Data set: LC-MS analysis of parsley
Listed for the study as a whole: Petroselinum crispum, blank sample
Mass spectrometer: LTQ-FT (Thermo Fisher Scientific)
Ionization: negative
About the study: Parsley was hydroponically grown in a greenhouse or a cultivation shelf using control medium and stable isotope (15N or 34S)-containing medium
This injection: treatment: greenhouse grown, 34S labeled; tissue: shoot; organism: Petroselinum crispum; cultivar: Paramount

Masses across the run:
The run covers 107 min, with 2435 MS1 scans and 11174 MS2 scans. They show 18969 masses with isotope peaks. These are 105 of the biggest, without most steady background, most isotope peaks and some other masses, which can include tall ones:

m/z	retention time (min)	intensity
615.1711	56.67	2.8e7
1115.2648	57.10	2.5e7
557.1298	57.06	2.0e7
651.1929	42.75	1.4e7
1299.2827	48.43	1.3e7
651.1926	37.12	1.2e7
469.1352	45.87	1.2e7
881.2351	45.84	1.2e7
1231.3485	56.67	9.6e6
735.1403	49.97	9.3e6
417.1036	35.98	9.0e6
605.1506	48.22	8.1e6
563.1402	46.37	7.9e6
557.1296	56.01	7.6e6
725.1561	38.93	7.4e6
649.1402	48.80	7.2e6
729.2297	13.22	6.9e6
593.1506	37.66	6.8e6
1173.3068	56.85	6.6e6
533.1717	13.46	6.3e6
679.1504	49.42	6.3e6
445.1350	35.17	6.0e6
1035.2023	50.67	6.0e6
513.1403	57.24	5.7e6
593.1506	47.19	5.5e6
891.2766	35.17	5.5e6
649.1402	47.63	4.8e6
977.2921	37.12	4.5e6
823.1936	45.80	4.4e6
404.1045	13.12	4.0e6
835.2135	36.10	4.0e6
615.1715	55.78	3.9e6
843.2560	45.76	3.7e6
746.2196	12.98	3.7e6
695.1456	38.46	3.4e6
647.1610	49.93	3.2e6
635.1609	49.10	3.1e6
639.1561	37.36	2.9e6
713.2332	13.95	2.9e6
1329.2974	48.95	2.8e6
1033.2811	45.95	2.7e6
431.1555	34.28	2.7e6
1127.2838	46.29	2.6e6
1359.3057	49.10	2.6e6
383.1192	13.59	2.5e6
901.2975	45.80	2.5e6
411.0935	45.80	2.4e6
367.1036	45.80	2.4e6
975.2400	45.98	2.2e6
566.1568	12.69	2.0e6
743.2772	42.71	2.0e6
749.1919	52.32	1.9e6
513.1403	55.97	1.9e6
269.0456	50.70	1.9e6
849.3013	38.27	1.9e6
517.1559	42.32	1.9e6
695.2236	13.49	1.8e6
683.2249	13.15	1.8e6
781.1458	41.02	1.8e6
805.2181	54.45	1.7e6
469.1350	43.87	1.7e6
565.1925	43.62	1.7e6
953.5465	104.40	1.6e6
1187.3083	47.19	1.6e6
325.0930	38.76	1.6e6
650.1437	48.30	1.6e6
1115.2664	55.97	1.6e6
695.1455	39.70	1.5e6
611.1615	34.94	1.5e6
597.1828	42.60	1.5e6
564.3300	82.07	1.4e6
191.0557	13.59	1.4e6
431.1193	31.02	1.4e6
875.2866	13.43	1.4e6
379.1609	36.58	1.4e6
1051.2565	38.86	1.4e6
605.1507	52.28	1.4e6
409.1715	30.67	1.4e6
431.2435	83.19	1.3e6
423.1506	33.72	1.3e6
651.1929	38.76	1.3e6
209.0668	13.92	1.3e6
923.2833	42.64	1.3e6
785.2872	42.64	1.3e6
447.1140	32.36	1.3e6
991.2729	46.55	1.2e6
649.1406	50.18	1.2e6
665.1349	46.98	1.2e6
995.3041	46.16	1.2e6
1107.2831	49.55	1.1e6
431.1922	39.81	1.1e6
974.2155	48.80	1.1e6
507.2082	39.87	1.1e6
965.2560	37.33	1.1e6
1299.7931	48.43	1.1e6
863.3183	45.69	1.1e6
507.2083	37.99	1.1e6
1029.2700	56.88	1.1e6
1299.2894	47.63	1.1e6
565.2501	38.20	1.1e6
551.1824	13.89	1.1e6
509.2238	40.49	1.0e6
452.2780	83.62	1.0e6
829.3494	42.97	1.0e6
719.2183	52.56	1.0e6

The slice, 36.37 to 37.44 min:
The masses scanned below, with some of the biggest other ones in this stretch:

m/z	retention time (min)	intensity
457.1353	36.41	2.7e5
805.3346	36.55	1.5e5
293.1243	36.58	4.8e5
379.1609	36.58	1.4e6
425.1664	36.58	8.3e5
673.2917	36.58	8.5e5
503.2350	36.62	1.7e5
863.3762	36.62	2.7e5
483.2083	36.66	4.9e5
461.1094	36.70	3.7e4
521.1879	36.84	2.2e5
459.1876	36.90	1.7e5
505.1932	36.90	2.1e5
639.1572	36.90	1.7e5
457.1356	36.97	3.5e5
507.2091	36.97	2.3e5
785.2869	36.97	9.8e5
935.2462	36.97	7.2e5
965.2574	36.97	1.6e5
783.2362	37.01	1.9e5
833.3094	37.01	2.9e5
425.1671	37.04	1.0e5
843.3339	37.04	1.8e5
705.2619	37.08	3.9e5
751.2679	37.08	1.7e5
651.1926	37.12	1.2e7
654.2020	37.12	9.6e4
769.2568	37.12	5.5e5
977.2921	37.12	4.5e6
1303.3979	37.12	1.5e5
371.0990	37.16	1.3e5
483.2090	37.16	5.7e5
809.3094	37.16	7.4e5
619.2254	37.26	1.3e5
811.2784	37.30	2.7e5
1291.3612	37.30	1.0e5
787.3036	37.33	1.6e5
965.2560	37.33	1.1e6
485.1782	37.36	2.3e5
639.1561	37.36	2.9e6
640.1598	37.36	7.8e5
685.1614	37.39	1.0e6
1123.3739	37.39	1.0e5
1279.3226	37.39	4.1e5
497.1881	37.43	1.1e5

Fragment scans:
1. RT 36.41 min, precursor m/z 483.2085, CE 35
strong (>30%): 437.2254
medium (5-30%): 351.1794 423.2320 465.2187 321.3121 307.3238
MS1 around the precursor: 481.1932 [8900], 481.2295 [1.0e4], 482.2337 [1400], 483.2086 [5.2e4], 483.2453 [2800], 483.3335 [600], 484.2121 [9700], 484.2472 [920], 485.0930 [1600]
Tentative composition C20H35O13-. This scan alone may not settle the call. Much of the strong signal is not assigned to this ion.

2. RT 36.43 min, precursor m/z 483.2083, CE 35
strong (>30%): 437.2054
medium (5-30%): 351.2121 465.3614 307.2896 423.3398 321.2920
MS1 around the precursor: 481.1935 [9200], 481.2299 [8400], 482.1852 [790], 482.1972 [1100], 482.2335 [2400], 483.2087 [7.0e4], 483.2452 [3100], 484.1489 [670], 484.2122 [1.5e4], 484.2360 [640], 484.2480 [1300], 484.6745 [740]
Tentative composition C20H35O13-. This scan alone may not settle the call.

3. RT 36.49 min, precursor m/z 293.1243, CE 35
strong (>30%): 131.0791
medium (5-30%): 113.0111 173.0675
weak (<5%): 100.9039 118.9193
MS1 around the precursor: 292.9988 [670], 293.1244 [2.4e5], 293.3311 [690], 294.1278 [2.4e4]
Ion formula C12H21O8-; adduct and structure open. This scan alone may not settle the call. Much of the strong signal is not assigned to this ion.

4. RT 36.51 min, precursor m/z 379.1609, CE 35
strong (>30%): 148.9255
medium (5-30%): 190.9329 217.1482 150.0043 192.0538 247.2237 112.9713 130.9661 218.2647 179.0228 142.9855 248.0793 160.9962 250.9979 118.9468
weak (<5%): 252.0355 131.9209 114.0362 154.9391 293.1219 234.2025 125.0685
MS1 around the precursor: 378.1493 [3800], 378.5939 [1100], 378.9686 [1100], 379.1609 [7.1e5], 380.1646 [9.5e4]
Tentative composition C16H27O10-. This ion alone may not settle the call. Much of the strong signal is not assigned to this ion.

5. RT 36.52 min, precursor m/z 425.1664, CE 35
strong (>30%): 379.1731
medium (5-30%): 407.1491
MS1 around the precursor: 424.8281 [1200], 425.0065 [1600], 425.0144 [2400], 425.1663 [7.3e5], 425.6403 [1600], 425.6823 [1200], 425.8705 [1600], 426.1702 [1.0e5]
Ion formula C17H29O12-; adduct and structure open. This ion alone may not settle the call. Much of the strong signal is not assigned to this ion.

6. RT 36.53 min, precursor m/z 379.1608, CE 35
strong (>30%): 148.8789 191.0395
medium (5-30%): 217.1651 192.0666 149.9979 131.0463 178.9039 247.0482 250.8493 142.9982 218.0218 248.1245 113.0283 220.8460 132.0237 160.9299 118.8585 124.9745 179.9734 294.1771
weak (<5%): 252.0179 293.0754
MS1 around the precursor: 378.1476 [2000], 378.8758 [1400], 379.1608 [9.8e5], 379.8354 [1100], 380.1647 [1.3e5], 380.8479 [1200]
Tentative composition C16H27O10-. This ion alone may not settle the call. Much of the strong signal is not assigned to this ion.

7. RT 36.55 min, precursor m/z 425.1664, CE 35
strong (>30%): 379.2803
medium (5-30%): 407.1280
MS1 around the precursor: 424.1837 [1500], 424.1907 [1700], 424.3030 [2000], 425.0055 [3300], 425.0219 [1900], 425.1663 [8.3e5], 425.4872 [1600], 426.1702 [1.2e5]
Ion formula C17H29O12-; adduct and structure open. This ion alone may not settle the call. Much of the strong signal is not assigned to this ion.

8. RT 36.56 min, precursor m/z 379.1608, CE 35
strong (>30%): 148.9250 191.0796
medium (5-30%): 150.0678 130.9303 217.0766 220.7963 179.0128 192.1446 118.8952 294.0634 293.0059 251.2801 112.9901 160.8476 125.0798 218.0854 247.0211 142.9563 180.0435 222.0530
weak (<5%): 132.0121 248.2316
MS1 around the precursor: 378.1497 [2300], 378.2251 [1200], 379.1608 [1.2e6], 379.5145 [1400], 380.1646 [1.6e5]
Ion formula C16H27O10-; adduct and structure open. This scan alone may not settle the call. Much of the strong signal is not assigned to this ion.

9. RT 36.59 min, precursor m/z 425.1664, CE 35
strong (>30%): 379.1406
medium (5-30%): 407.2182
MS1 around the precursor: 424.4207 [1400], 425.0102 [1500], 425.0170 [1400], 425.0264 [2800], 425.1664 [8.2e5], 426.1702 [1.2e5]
Ion formula C17H29O12-; adduct and structure open. This ion alone may not settle the call. Much of the strong signal is not assigned to this ion.

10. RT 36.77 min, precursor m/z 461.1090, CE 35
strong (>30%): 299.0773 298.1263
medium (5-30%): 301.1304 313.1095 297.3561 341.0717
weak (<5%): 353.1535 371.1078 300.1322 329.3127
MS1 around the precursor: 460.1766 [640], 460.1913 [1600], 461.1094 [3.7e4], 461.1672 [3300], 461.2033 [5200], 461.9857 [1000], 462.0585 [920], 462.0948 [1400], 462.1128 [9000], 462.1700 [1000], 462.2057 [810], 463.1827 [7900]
Tentative composition C22H21O11-.
Assigned peaks: 299.0773 C13H15O8-; 313.1095 C18H17O5-

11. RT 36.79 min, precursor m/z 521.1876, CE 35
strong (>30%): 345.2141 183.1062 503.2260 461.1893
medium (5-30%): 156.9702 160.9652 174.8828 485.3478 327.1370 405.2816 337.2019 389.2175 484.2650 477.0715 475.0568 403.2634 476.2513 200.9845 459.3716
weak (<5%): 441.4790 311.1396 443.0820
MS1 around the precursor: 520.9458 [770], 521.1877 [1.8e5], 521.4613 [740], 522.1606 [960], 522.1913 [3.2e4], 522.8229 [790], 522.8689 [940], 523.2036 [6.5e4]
Ion formula C22H33O14-; adduct and structure open. This scan alone may not settle the call. Much of the strong signal is not assigned to this ion.

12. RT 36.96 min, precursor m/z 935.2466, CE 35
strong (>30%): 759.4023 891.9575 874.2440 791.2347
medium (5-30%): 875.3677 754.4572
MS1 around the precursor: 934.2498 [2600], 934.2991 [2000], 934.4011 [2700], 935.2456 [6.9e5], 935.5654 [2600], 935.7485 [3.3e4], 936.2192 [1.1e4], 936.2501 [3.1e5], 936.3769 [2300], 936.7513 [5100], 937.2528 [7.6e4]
Tentative composition C42H47O24-. This scan alone may not settle the call. Much of the strong signal is not assigned to this ion.

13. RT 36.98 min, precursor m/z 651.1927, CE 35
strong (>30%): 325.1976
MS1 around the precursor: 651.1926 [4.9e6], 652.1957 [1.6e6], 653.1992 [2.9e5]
Tentative composition C30H35O16-.
Assigned peaks: 325.1976 C25H25-

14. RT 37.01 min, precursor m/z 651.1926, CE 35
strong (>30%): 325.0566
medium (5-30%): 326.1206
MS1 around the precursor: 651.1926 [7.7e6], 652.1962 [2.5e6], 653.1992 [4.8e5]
Tentative composition C30H35O16-. This scan alone may not settle the call.
Assigned peaks: 325.0566 C14H13O9-

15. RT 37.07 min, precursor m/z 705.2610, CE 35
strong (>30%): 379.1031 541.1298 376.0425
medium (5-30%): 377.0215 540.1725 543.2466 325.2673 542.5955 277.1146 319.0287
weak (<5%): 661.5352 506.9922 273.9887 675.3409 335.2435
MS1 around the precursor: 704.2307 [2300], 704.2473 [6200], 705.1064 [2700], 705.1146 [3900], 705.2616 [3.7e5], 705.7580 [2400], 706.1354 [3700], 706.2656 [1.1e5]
Formula candidates: C35H40F3N2O10- 0.81. Top candidate: [M-H]- of C35H41F3N2O10. Under C35H40F3N2O10-: assigned product ions: 541.1298 C28H23F2O9-, 319.0287 C9H10F3O9-.

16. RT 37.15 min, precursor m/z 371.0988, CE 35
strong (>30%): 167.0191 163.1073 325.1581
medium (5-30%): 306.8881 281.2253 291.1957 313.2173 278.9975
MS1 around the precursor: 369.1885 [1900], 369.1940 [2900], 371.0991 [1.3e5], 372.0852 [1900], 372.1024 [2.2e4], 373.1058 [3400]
Tentative composition C16H19O10-. Much of the strong signal is not assigned to this ion.

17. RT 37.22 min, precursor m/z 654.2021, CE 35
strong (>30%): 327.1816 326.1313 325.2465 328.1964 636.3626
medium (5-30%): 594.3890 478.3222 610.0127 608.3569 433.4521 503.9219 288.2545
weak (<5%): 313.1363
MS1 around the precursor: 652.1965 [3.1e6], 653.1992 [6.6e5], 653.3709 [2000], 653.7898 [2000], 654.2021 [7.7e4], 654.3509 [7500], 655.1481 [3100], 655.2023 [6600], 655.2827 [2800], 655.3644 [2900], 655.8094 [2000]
No annotation.

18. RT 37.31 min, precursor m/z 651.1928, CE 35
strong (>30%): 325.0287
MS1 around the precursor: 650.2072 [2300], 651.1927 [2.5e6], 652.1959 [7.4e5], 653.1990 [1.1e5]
Ion formula C30H35O16-; adduct and structure open. This scan alone may not settle the call.

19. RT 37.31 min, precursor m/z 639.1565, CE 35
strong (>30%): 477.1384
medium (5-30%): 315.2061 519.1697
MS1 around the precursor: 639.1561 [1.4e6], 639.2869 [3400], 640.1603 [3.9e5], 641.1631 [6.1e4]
Ion formula C28H31O17-; adduct and structure open.
Assigned peaks: 477.1384 C23H25O11-

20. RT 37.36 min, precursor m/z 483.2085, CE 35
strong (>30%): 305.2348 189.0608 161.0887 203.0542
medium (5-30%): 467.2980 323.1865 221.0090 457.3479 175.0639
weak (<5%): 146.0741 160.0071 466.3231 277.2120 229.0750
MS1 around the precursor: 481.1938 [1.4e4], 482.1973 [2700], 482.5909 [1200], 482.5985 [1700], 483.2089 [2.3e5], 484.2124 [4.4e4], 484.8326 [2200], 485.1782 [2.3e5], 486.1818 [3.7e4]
Ion formula C20H35O13-; adduct and structure open. This scan alone may not settle the call.

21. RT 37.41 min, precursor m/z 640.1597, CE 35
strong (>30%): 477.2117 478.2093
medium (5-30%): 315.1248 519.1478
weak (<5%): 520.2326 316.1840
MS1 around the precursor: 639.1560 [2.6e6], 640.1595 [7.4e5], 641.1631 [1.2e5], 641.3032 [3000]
Ion formula C28H31O17-; adduct and structure open. What was isolated is the M+1 isotope of that ion.

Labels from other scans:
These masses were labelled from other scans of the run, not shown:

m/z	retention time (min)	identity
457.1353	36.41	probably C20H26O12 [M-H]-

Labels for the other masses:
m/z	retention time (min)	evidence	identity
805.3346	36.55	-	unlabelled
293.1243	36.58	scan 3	probably C12H21O8- (the spectrum may be mixed)
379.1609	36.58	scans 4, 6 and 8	tentatively C16H27O10- (the spectrum may be mixed)
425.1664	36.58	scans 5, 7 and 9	probably C17H29O12- (the spectrum may be mixed)
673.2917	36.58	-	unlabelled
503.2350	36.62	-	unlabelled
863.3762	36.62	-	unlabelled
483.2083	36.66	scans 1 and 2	tentatively C20H35O13- (the spectrum may be mixed)
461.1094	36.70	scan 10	tentatively C22H21O11-
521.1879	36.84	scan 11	probably C22H33O14- (the spectrum may be mixed)
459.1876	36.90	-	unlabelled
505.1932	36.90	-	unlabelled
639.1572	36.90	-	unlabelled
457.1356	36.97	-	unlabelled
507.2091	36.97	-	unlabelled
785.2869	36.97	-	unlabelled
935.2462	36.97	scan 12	tentatively C42H47O24- (the spectrum may be mixed)
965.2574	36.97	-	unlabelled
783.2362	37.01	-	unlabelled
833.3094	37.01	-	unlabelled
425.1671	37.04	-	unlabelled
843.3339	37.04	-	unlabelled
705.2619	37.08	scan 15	unlabelled
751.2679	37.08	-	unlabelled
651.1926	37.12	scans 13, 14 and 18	tentatively C30H35O16-
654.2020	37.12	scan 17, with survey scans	probably an isotope peak of 651.1926
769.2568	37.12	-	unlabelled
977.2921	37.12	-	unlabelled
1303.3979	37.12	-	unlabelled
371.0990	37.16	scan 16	tentatively C16H19O10- (the spectrum may be mixed)
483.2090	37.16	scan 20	probably C20H35O13-
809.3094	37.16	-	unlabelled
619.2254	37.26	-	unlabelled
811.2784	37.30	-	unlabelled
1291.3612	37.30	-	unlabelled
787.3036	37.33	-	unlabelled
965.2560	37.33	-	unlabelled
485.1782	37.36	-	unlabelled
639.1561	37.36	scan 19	C28H31O17-, which with 685.1614 and 1279.3226 fits [M-H]- of C28H32O17
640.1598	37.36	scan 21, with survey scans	probably an isotope peak of 639.1561
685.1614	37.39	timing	probably [M+HCOO]- of the molecule that gives 639.1561 (C28H32O17)
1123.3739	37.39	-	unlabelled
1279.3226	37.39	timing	probably [2M-H]- of the molecule that gives 639.1561 (C28H32O17)
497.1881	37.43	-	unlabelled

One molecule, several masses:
- At 37.36 min, 3 masses probably come from one molecule, C28H32O17: 639.1561 [M-H]-, 685.1614 [M+HCOO]- and 1279.3226 [2M-H]-.